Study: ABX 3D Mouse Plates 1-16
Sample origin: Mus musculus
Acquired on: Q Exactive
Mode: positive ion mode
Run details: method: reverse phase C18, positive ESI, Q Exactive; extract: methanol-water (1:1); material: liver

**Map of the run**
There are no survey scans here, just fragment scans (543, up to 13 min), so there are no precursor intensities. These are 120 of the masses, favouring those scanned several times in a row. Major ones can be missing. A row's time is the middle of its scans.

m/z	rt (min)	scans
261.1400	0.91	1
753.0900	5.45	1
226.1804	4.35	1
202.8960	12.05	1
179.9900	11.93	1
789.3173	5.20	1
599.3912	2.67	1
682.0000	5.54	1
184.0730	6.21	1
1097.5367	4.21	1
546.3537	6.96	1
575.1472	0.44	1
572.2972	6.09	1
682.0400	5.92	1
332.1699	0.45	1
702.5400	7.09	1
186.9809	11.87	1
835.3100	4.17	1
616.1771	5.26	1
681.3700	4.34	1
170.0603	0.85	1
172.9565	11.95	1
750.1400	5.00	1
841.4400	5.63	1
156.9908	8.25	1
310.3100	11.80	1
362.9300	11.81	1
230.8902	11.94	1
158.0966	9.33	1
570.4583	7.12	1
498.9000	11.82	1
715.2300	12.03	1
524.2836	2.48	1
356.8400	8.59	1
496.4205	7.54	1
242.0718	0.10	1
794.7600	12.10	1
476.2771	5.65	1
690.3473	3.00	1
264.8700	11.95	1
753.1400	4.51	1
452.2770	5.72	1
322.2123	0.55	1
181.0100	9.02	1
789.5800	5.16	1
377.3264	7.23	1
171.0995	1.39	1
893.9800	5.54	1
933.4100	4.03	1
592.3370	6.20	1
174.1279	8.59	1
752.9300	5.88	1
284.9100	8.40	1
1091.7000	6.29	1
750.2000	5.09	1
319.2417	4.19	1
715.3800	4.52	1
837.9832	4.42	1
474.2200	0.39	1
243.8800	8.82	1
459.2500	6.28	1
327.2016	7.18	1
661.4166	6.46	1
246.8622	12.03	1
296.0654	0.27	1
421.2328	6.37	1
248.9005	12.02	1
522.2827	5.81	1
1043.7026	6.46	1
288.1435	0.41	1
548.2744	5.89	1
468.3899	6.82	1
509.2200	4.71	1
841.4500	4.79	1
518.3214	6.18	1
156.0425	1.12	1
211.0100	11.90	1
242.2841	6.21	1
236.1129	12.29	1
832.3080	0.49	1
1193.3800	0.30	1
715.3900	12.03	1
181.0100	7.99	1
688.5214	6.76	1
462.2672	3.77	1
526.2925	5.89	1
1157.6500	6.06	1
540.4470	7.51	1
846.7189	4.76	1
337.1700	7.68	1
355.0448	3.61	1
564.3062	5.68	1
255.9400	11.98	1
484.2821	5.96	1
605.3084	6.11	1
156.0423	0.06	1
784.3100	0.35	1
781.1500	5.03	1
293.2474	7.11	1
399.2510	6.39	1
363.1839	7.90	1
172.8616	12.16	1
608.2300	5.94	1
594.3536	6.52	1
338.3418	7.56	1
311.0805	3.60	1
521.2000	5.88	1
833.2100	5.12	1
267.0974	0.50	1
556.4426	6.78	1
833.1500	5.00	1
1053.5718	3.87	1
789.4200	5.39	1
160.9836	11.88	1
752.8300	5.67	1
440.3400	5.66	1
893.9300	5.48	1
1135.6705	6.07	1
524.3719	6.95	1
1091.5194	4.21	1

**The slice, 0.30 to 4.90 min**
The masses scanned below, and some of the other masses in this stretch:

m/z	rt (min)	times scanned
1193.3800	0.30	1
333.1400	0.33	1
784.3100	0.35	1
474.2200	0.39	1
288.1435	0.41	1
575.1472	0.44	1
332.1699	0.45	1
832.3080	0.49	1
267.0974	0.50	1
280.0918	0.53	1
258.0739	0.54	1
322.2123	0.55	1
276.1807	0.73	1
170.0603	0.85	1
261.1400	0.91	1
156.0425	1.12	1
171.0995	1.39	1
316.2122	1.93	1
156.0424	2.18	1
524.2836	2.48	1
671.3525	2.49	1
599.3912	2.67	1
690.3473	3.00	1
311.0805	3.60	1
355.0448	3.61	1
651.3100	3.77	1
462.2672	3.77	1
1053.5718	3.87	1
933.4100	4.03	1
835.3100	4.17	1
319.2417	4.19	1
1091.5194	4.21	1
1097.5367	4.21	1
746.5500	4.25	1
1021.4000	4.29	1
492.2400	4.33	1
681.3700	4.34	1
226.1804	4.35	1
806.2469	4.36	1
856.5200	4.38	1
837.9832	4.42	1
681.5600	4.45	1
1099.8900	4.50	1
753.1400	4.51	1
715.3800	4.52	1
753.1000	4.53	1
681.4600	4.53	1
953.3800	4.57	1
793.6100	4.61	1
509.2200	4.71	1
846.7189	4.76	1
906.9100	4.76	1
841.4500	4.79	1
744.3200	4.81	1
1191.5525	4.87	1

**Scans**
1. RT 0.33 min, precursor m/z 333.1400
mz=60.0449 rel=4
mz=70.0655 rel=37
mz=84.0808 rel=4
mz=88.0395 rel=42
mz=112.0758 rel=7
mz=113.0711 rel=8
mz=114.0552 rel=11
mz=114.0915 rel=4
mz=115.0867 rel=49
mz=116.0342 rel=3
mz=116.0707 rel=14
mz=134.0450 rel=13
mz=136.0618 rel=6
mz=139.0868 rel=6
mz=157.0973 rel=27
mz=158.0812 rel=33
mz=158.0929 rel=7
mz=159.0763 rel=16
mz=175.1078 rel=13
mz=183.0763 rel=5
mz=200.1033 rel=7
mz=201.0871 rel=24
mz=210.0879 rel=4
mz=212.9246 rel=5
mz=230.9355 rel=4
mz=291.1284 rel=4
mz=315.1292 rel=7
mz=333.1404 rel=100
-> Ion C12H21N4O7+, likely [M+H]+ of C12H20N4O7; structure open. Confidence 0.98.
Structure candidates for C12H20N4O7 [M+H]+, most likely first:
  CC(=O)NC(CCCNC(=N)NC(CC(=O)O)C(=O)O)C(=O)O (in silico) (22%)
  none of these (78%)
Assigned peaks:
  m/z 60.0449 C2H6NO+
  m/z 70.0655 C4H8N+
  m/z 84.0808 C5H10N+
  m/z 88.0395 C3H6NO2+
  m/z 112.0758 C6H10NO+
  m/z 113.0711 C5H9N2O+
  m/z 114.0552 C5H8NO2+
  m/z 114.0915 C6H12NO+
  m/z 115.0867 C5H11N2O+
  m/z 116.0342 C4H6NO3+
  m/z 116.0707 C5H10NO2+
  m/z 134.0450 C4H8NO4+
  m/z 139.0868 C7H11N2O+
  m/z 157.0973 C7H13N2O2+
  m/z 158.0812 C7H12NO3+
  m/z 158.0929 C6H12N3O2+
  m/z 159.0763 C6H11N2O3+
  m/z 175.1078 C7H15N2O3+
  m/z 183.0763 C8H11N2O3+
  m/z 200.1033 C8H14N3O3+
  m/z 201.0871 C8H13N2O4+
  m/z 210.0879 C9H12N3O3+
  m/z 315.1292 C12H19N4O6+
  m/z 333.1404 precursor

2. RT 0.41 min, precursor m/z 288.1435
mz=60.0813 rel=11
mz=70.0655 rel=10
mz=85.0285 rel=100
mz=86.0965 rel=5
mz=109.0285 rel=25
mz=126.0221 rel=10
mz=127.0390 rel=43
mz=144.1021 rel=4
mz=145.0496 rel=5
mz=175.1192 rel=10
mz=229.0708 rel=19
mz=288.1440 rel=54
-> Composition C13H22NO6+; not identified further. Confidence 1.00. Class: Fatty Acyls.
Assigned peaks:
  m/z 60.0813 C3H10N+
  m/z 70.0655 C4H8N+
  m/z 85.0285 C4H5O2+
  m/z 86.0965 C5H12N+
  m/z 109.0285 C6H5O2+
  m/z 127.0390 C6H7O3+
  m/z 145.0496 C6H9O4+
  m/z 229.0708 C10H13O6+
  m/z 288.1440 precursor

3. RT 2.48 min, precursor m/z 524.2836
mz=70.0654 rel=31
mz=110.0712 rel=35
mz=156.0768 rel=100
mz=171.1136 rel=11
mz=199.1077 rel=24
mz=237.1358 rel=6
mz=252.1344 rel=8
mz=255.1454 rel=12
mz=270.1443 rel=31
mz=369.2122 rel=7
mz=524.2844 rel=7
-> Ion C23H38N7O7+, likely [M+H]+ of C23H37N7O7; structure open. Confidence 0.93.
Structure candidates for C23H37N7O7 [M+H]+, most likely first:
  CC(NC(=O)C1CCCN1C(=O)C(N)C(C)O)C(=O)NC(C(=O)NC(Cc1cnc[nH]1)C(=O)O)C(C)C (in silico) (18%)
  none of these (82%)
Assigned peaks:
  m/z 70.0654 C4H8N+
  m/z 110.0712 C5H8N3+
  m/z 156.0768 C6H10N3O2+
  m/z 171.1136 C8H15N2O2+
  m/z 199.1077 C9H15N2O3+
  m/z 252.1344 C12H18N3O3+
  m/z 255.1454 C11H19N4O3+
  m/z 270.1443 C12H20N3O4+
  m/z 524.2844 precursor

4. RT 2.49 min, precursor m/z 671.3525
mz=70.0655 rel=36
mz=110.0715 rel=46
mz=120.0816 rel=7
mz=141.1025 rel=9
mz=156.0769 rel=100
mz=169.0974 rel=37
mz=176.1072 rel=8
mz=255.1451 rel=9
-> Composition C32H47N8O8+; not identified further. Confidence 0.92.
Assigned peaks:
  m/z 70.0655 C4H8N+
  m/z 110.0715 C5H8N3+
  m/z 120.0816 C8H10N+
  m/z 141.1025 C7H13N2O+
  m/z 156.0769 C6H10N3O2+
  m/z 169.0974 C8H13N2O2+
  m/z 176.1072 C11H14NO+

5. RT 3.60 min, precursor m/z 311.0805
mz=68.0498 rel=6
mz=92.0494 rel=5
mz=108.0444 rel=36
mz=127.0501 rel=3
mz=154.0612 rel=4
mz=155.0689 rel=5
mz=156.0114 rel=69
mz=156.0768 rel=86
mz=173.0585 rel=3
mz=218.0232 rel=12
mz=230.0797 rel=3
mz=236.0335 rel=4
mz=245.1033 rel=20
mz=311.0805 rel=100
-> Sulfadimethoxine, C12H14N4O4S, [M+H]+, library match (level 2). SMILES S(=O)(=O)(Nc1cc(OC)nc(OC)n1)c1ccc(N)cc1. (Benzenoids / Benzene and substituted derivatives).
Assigned peaks:
  m/z 92.0494 C6H6N+ (*c1ccc(N)cc1)
  m/z 108.0444 C6H6NO+
  m/z 127.0501 C5H7N2O2+
  m/z 154.0612 C6H8N3O2+ (*Nc1cc(OC)nc(OC)n1)
  m/z 156.0114 C6H6NO2S+ (*S(=O)(=O)c1ccc(N)cc1)
  m/z 156.0768 C6H10N3O2+ (*Nc1cc(OC)nc(OC)n1)
  m/z 218.0232 C6H8N3O4S+ (*S(=O)(=O)Nc1cc(OC)nc(OC)n1)
  m/z 245.1033 C12H13N4O2+
  m/z 311.0805 precursor

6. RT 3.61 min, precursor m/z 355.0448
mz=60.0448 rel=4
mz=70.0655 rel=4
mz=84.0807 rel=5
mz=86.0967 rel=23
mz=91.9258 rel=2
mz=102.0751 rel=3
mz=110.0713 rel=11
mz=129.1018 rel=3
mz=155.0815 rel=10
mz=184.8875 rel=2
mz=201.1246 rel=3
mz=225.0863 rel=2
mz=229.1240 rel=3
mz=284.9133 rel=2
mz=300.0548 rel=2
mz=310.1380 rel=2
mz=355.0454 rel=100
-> Comes out with scan 5, and the two masses fit one molecule, C12H14N4O4S, as [M+H]+ there and [M+2Na-H]+ here. Without that clue: Small ions: 155.0815 C7H11N2O2+, 110.0713 C5H8N3+, 86.0967 C5H12N+, 84.0807 C5H10N+, 70.0655 C4H8N+, 60.0448 C2H6NO+. Often a marker: 110.0713 (histidine immonium), 86.0967 (leucine or isoleucine immonium), 84.0807 (lysine or pipecolate immonium); isomers are possible. No formula scored well. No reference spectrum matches.

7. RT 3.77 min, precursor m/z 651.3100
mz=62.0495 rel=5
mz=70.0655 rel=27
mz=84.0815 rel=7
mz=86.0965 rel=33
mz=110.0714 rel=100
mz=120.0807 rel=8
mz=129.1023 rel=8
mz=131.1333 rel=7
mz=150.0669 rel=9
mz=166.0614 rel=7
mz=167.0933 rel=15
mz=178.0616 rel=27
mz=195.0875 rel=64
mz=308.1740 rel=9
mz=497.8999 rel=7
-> Small ions: 129.1023 C6H13N2O+, 120.0807 C8H10N+, 110.0714 C5H8N3+, 86.0965 C5H12N+, 84.0815 C5H10N+, 70.0655 C4H8N+. Often a marker: 110.0714 (histidine immonium), 86.0965 (leucine or isoleucine immonium), 70.0655 (proline immonium); isomers are possible. No formula scored well. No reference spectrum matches.

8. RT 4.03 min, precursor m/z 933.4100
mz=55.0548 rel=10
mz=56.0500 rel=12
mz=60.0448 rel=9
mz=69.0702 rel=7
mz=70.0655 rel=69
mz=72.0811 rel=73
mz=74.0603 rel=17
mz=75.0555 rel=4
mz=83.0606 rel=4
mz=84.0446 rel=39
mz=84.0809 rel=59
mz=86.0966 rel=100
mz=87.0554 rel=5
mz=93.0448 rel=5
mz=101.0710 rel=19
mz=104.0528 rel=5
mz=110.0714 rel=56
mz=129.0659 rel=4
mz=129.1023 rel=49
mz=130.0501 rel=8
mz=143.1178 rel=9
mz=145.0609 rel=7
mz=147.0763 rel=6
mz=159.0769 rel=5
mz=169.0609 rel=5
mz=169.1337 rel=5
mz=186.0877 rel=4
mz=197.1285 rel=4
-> Small ions: 169.1337 C9H17N2O+, 147.0763 C5H11N2O3+, 145.0609 C5H9N2O3+, 143.1178 C7H15N2O+, 130.0501 C5H8NO3+, 129.1023 C6H13N2O+, 110.0714 C5H8N3+, 101.0710 C4H9N2O+, 87.0554 C3H7N2O+, 86.0966 C5H12N+, 84.0809 C5H10N+, 84.0446 C4H6NO+, 74.0603 C3H8NO+, 72.0811 C4H10N+, 70.0655 C4H8N+, 69.0702 C5H9+, 60.0448 C2H6NO+, 56.0500 C3H6N+, 55.0548 C4H7+. Often a marker: 110.0714 (histidine immonium), 86.0966 (leucine or isoleucine immonium), 84.0809 (lysine or pipecolate immonium); isomers are possible. No formula scored well. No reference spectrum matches.

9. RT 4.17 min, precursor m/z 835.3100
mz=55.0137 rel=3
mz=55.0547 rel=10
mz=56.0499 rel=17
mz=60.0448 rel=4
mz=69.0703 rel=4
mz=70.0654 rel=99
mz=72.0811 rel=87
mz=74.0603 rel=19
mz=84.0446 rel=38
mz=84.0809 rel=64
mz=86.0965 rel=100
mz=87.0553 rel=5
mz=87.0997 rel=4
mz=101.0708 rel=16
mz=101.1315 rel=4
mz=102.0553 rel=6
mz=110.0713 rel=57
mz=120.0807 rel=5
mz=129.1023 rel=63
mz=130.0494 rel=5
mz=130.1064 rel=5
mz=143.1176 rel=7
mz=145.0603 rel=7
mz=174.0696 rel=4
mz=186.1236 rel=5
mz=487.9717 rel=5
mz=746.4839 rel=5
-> Small ions: 145.0603 C5H9N2O3+, 130.0494 C5H8NO3+, 129.1023 C6H13N2O+, 120.0807 C8H10N+, 110.0713 C5H8N3+, 102.0553 C4H8NO2+, 101.0708 C4H9N2O+, 87.0553 C3H7N2O+, 86.0965 C5H12N+, 84.0809 C5H10N+, 84.0446 C4H6NO+, 74.0603 C3H8NO+, 72.0811 C4H10N+, 70.0654 C4H8N+, 56.0499 C3H6N+, 55.0547 C4H7+. Often a marker: 110.0713 (histidine immonium), 86.0965 (leucine or isoleucine immonium), 84.0809 (lysine or pipecolate immonium); isomers are possible. No formula scored well. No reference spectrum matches.

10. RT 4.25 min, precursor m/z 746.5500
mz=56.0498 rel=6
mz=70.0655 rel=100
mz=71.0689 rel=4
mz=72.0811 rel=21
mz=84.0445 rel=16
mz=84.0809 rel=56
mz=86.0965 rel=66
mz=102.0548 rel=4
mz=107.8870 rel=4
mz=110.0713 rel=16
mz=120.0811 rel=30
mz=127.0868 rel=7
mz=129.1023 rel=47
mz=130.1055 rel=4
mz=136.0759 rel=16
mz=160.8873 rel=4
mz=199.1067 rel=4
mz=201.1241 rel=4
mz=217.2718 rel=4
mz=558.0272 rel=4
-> Small ions: 136.0759 C8H10NO+, 129.1023 C6H13N2O+, 127.0868 C6H11N2O+, 120.0811 C8H10N+, 110.0713 C5H8N3+, 86.0965 C5H12N+, 84.0809 C5H10N+, 84.0445 C4H6NO+, 72.0811 C4H10N+, 70.0655 C4H8N+, 56.0498 C3H6N+. Often a marker: 136.0759 (tyrosine immonium), 120.0811 (phenylalanine immonium), 110.0713 (histidine immonium); isomers are possible. No formula scored well. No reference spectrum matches.

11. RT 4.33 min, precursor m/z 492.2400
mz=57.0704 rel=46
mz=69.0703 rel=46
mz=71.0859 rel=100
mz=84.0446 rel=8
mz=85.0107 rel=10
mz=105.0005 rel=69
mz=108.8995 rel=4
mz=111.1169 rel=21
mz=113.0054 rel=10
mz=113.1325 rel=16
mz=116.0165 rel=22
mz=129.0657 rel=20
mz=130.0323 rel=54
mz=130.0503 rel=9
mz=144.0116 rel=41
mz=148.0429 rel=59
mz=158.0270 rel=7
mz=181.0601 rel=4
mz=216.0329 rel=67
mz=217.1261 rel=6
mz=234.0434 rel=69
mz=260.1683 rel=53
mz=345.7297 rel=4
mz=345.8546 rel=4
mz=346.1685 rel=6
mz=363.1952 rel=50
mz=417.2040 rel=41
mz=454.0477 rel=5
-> Ion C21H38N3O8S+, likely [M+H]+ of C21H37N3O8S; structure open. Confidence 0.99. Class: Carboxylic acids and derivatives.
Structure candidates for C21H37N3O8S [M+H]+, most likely first:
  CCCCC(CC)COC(=O)CCSCC(NC(=O)CCC(N)C(=O)O)C(=O)NCC(=O)O (in silico) (13%)
  CCCCCCCCOC(=O)CCSCC(NC(=O)CCC(N)C(=O)O)C(=O)NCC(=O)O (in silico) (4%)
  none of these (83%)
Assigned peaks:
  m/z 57.0704 C4H9+
  m/z 69.0703 C5H9+
  m/z 71.0859 C5H11+
  m/z 84.0446 C4H6NO+
  m/z 85.0107 C4H5S+
  m/z 105.0005 C3H5O2S+
  m/z 111.1169 C8H15+
  m/z 113.0054 C5H5OS+
  m/z 113.1325 C8H17+
  m/z 116.0165 C4H6NOS+
  m/z 129.0657 C5H9N2O2+
  m/z 130.0323 C5H8NOS+
  m/z 130.0503 C5H8NO3+
  m/z 144.0116 C5H6NO2S+
  m/z 148.0429 C5H10NO2S+
  m/z 158.0270 C6H8NO2S+
  m/z 181.0601 C8H9N2O3+
  m/z 216.0329 C8H10NO4S+
  m/z 217.1261 C11H21O2S+
  m/z 234.0434 C8H12NO5S+
  m/z 260.1683 C13H26NO2S+
  m/z 346.1685 C16H28NO5S+
  m/z 363.1952 C16H31N2O5S+
  m/z 417.2040 C19H33N2O6S+

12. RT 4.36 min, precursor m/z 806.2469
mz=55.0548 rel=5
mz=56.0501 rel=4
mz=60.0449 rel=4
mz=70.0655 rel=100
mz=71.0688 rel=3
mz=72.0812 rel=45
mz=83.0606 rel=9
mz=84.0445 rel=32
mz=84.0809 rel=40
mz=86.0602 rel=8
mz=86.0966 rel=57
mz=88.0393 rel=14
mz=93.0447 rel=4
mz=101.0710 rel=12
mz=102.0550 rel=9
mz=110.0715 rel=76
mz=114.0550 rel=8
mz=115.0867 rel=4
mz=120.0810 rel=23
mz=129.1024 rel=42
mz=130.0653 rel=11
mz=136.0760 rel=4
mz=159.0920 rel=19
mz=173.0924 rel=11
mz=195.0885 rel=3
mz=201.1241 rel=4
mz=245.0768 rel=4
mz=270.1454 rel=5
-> Small ions: 173.0924 C7H13N2O3+, 159.0920 C10H11N2+, 130.0653 C9H8N+, 129.1024 C6H13N2O+, 120.0810 C8H10N+, 114.0550 C5H8NO2+, 110.0715 C5H8N3+, 102.0550 C4H8NO2+, 101.0710 C4H9N2O+, 88.0393 C3H6NO2+, 86.0966 C5H12N+, 86.0602 C4H8NO+, 84.0809 C5H10N+, 84.0445 C4H6NO+, 83.0606 C4H7N2+, 72.0812 C4H10N+, 70.0655 C4H8N+. Often a marker: 159.0920 (tryptophan immonium), 120.0810 (phenylalanine immonium), 110.0715 (histidine immonium); isomers are possible. No formula scored well. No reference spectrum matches.

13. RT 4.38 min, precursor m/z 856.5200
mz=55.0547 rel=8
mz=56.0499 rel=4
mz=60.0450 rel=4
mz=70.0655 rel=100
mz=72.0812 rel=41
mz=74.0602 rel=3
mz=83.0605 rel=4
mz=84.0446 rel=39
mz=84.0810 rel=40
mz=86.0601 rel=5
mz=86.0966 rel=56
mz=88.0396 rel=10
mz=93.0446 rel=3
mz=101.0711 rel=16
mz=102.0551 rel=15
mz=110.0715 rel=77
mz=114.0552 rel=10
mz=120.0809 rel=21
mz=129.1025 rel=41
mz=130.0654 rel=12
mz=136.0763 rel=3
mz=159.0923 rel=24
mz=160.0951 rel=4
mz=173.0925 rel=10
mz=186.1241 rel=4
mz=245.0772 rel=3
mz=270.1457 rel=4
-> Small ions: 173.0925 C7H13N2O3+, 159.0923 C10H11N2+, 130.0654 C9H8N+, 129.1025 C6H13N2O+, 120.0809 C8H10N+, 114.0552 C5H8NO2+, 110.0715 C5H8N3+, 102.0551 C4H8NO2+, 101.0711 C4H9N2O+, 88.0396 C3H6NO2+, 86.0966 C5H12N+, 86.0601 C4H8NO+, 84.0810 C5H10N+, 84.0446 C4H6NO+, 72.0812 C4H10N+, 70.0655 C4H8N+, 55.0547 C4H7+. Often a marker: 159.0923 (tryptophan immonium), 120.0809 (phenylalanine immonium), 110.0715 (histidine immonium); isomers are possible. No formula scored well. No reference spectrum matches.

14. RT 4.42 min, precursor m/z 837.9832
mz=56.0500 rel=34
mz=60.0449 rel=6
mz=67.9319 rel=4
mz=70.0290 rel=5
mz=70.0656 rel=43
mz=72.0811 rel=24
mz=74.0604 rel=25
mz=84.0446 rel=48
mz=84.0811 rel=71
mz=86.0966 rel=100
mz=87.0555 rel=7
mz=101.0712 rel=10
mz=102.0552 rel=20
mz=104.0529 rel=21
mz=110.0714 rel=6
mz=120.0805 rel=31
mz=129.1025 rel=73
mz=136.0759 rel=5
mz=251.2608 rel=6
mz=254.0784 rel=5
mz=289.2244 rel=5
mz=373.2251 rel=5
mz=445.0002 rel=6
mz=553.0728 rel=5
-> Small ions: 136.0759 C8H10NO+, 129.1025 C6H13N2O+, 120.0805 C8H10N+, 110.0714 C5H8N3+, 102.0552 C4H8NO2+, 101.0712 C4H9N2O+, 87.0555 C3H7N2O+, 86.0966 C5H12N+, 84.0811 C5H10N+, 84.0446 C4H6NO+, 74.0604 C3H8NO+, 72.0811 C4H10N+, 70.0656 C4H8N+, 70.0290 C3H4NO+, 60.0449 C2H6NO+, 56.0500 C3H6N+. Often a marker: 120.0805 (phenylalanine immonium), 86.0966 (leucine or isoleucine immonium), 84.0811 (lysine or pipecolate immonium); isomers are possible. No formula scored well. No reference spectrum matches.

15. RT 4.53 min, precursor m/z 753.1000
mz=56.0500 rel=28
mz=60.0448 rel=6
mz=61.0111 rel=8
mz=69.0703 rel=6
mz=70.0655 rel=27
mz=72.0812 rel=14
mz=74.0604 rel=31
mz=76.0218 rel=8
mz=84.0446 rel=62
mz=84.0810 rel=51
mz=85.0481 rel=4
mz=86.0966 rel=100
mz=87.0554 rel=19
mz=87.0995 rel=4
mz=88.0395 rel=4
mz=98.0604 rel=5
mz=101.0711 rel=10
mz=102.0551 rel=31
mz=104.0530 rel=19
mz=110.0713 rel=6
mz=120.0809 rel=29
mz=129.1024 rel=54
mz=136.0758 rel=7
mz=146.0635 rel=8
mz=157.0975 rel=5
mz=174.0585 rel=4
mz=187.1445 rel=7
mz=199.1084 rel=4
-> Small ions: 157.0975 C7H13N2O2+, 136.0758 C8H10NO+, 129.1024 C6H13N2O+, 120.0809 C8H10N+, 110.0713 C5H8N3+, 102.0551 C4H8NO2+, 101.0711 C4H9N2O+, 87.0554 C3H7N2O+, 86.0966 C5H12N+, 84.0810 C5H10N+, 84.0446 C4H6NO+, 74.0604 C3H8NO+, 72.0812 C4H10N+, 70.0655 C4H8N+, 69.0703 C5H9+, 60.0448 C2H6NO+, 56.0500 C3H6N+. Often a marker: 120.0809 (phenylalanine immonium), 86.0966 (leucine or isoleucine immonium), 84.0810 (lysine or pipecolate immonium); isomers are possible. No formula scored well. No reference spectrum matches.

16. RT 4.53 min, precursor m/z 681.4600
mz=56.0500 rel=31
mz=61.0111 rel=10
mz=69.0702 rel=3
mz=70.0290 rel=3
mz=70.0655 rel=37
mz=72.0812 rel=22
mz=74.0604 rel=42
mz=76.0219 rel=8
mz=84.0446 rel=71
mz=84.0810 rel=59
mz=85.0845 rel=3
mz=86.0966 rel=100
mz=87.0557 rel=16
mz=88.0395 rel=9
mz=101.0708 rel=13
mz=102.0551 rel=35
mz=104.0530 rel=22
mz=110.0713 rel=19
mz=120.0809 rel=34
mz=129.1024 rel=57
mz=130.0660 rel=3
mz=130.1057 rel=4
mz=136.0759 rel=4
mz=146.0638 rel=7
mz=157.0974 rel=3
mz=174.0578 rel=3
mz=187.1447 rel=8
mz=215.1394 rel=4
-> Small ions: 129.1024 C6H13N2O+, 120.0809 C8H10N+, 110.0713 C5H8N3+, 102.0551 C4H8NO2+, 101.0708 C4H9N2O+, 88.0395 C3H6NO2+, 87.0557 C3H7N2O+, 86.0966 C5H12N+, 84.0810 C5H10N+, 84.0446 C4H6NO+, 74.0604 C3H8NO+, 72.0812 C4H10N+, 70.0655 C4H8N+, 56.0500 C3H6N+. Often a marker: 120.0809 (phenylalanine immonium), 110.0713 (histidine immonium), 86.0966 (leucine or isoleucine immonium); isomers are possible. No formula scored well. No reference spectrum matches.

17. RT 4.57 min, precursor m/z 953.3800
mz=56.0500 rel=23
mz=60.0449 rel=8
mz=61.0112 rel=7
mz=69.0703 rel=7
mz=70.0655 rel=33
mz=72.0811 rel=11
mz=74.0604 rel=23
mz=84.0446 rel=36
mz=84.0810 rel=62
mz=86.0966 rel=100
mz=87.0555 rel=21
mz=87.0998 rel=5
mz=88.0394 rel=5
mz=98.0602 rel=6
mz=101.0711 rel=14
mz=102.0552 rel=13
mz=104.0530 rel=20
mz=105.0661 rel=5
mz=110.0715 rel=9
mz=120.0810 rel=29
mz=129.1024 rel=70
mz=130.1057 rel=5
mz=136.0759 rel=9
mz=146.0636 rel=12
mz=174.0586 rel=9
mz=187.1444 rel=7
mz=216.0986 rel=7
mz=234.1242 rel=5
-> Small ions: 136.0759 C8H10NO+, 129.1024 C6H13N2O+, 120.0810 C8H10N+, 110.0715 C5H8N3+, 105.0661 C3H9N2O2+, 102.0552 C4H8NO2+, 101.0711 C4H9N2O+, 98.0602 C5H8NO+, 87.0555 C3H7N2O+, 86.0966 C5H12N+, 84.0810 C5H10N+, 84.0446 C4H6NO+, 74.0604 C3H8NO+, 72.0811 C4H10N+, 70.0655 C4H8N+, 69.0703 C5H9+, 60.0449 C2H6NO+, 56.0500 C3H6N+. Often a marker: 120.0810 (phenylalanine immonium), 86.0966 (leucine or isoleucine immonium), 84.0810 (lysine or pipecolate immonium); isomers are possible. No formula scored well. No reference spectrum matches.

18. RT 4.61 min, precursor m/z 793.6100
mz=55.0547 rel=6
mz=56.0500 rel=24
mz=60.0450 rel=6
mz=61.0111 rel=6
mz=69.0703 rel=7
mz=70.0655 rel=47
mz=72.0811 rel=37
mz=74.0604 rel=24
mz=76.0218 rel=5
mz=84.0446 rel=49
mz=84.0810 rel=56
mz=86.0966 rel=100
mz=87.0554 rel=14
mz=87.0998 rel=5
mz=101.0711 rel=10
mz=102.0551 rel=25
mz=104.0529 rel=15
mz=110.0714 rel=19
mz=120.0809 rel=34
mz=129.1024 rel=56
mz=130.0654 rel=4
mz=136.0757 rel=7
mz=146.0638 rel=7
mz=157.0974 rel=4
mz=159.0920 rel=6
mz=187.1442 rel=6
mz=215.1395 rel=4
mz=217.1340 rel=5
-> Small ions: 159.0920 C10H11N2+, 136.0757 C8H10NO+, 129.1024 C6H13N2O+, 120.0809 C8H10N+, 110.0714 C5H8N3+, 102.0551 C4H8NO2+, 101.0711 C4H9N2O+, 87.0554 C3H7N2O+, 86.0966 C5H12N+, 84.0810 C5H10N+, 84.0446 C4H6NO+, 74.0604 C3H8NO+, 72.0811 C4H10N+, 70.0655 C4H8N+, 69.0703 C5H9+, 60.0450 C2H6NO+, 56.0500 C3H6N+, 55.0547 C4H7+. Often a marker: 120.0809 (phenylalanine immonium), 110.0714 (histidine immonium), 86.0966 (leucine or isoleucine immonium); isomers are possible. No formula scored well. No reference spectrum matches.

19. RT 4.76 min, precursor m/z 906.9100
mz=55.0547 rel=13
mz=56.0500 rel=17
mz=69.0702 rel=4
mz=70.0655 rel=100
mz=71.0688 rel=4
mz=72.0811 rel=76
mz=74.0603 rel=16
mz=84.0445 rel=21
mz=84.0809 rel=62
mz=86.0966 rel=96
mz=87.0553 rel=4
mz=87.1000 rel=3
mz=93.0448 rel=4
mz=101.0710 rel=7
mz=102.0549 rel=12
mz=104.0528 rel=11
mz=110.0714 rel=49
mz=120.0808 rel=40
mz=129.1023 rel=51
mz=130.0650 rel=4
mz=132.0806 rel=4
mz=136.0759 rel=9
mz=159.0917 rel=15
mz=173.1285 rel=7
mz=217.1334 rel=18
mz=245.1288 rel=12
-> Small ions: 173.1285 C8H17N2O2+, 159.0917 C10H11N2+, 136.0759 C8H10NO+, 129.1023 C6H13N2O+, 120.0808 C8H10N+, 110.0714 C5H8N3+, 102.0549 C4H8NO2+, 101.0710 C4H9N2O+, 86.0966 C5H12N+, 84.0809 C5H10N+, 84.0445 C4H6NO+, 74.0603 C3H8NO+, 72.0811 C4H10N+, 70.0655 C4H8N+, 56.0500 C3H6N+, 55.0547 C4H7+. Often a marker: 159.0917 (tryptophan immonium), 120.0808 (phenylalanine immonium), 110.0714 (histidine immonium); isomers are possible. No formula scored well. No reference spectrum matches.

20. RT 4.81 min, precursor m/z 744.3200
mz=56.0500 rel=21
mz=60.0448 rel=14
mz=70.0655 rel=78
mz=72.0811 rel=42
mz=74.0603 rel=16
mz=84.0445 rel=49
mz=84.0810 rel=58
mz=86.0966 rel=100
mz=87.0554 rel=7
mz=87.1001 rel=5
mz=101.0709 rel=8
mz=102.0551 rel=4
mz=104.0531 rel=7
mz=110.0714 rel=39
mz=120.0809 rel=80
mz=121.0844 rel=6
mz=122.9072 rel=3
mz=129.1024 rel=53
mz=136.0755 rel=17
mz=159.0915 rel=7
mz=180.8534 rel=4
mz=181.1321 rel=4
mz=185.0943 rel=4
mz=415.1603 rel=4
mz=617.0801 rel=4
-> Small ions: 159.0915 C10H11N2+, 136.0755 C8H10NO+, 129.1024 C6H13N2O+, 120.0809 C8H10N+, 110.0714 C5H8N3+, 101.0709 C4H9N2O+, 87.0554 C3H7N2O+, 86.0966 C5H12N+, 84.0810 C5H10N+, 84.0445 C4H6NO+, 74.0603 C3H8NO+, 72.0811 C4H10N+, 70.0655 C4H8N+, 60.0448 C2H6NO+, 56.0500 C3H6N+. Often a marker: 136.0755 (tyrosine immonium), 120.0809 (phenylalanine immonium), 110.0714 (histidine immonium); isomers are possible. No formula scored well. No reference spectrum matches.

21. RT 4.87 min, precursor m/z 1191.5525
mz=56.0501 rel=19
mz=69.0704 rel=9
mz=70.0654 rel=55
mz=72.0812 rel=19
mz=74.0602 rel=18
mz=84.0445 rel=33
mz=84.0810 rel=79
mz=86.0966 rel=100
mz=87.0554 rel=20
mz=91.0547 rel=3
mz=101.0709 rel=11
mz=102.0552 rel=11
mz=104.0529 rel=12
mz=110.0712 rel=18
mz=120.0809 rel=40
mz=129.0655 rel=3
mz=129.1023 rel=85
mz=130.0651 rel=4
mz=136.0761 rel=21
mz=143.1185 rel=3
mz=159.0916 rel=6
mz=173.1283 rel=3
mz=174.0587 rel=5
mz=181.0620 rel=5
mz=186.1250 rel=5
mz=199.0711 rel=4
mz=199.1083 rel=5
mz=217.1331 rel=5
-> Small ions: 159.0916 C10H11N2+, 136.0761 C8H10NO+, 129.1023 C6H13N2O+, 120.0809 C8H10N+, 110.0712 C5H8N3+, 102.0552 C4H8NO2+, 101.0709 C4H9N2O+, 87.0554 C3H7N2O+, 86.0966 C5H12N+, 84.0810 C5H10N+, 84.0445 C4H6NO+, 74.0602 C3H8NO+, 72.0812 C4H10N+, 70.0654 C4H8N+, 69.0704 C5H9+, 56.0501 C3H6N+. Often a marker: 136.0761 (tyrosine immonium), 120.0809 (phenylalanine immonium), 110.0712 (histidine immonium); isomers are possible. No formula scored well. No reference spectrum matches.

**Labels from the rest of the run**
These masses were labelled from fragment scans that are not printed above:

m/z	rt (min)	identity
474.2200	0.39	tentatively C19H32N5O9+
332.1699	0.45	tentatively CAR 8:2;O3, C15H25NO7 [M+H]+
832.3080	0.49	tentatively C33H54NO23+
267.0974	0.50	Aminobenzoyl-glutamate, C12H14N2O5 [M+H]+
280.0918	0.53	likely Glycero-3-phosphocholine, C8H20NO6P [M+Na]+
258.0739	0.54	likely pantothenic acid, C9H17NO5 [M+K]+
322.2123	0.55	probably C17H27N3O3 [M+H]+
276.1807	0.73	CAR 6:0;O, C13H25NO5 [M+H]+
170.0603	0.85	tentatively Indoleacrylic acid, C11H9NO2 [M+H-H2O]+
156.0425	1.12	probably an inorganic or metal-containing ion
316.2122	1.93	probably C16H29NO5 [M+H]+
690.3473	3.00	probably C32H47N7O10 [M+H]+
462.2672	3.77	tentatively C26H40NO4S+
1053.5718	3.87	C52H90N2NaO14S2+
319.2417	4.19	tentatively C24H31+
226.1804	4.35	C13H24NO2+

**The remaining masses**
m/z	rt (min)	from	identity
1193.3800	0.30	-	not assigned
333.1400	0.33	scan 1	probably C12H20N4O7 [M+H]+
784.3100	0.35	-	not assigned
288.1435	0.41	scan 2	C13H22NO6+
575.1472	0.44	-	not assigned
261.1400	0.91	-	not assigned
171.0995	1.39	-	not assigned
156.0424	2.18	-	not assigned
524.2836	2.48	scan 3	probably C23H37N7O7 [M+H]+
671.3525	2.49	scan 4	C32H47N8O8+
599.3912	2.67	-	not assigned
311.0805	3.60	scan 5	putatively Sulfadimethoxine, C12H14N4O4S [M+H]+, often an added standard
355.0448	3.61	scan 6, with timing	probably [M+2Na-H]+ of the molecule that gives 311.0805 (putatively Sulfadimethoxine), often an added standard
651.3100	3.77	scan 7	not assigned
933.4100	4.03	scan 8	not assigned
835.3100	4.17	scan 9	not assigned
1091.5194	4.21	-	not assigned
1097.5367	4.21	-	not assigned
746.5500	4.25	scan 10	not assigned
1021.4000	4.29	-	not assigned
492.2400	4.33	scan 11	probably C21H37N3O8S [M+H]+
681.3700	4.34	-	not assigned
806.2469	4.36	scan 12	not assigned
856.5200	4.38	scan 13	not assigned
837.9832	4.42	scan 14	not assigned
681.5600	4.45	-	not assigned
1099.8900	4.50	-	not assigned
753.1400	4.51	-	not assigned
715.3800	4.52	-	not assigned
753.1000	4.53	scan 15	not assigned
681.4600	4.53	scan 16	not assigned
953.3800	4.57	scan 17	not assigned
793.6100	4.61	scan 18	not assigned
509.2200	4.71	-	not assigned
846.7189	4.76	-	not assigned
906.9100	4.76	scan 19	not assigned
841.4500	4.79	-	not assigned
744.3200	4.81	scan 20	not assigned
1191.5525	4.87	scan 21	not assigned

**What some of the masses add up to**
- At 3.60 min, 2 masses probably come from one molecule, putatively Sulfadimethoxine (C12H14N4O4S), often an added standard: 311.0805 [M+H]+ and 355.0448 [M+2Na-H]+.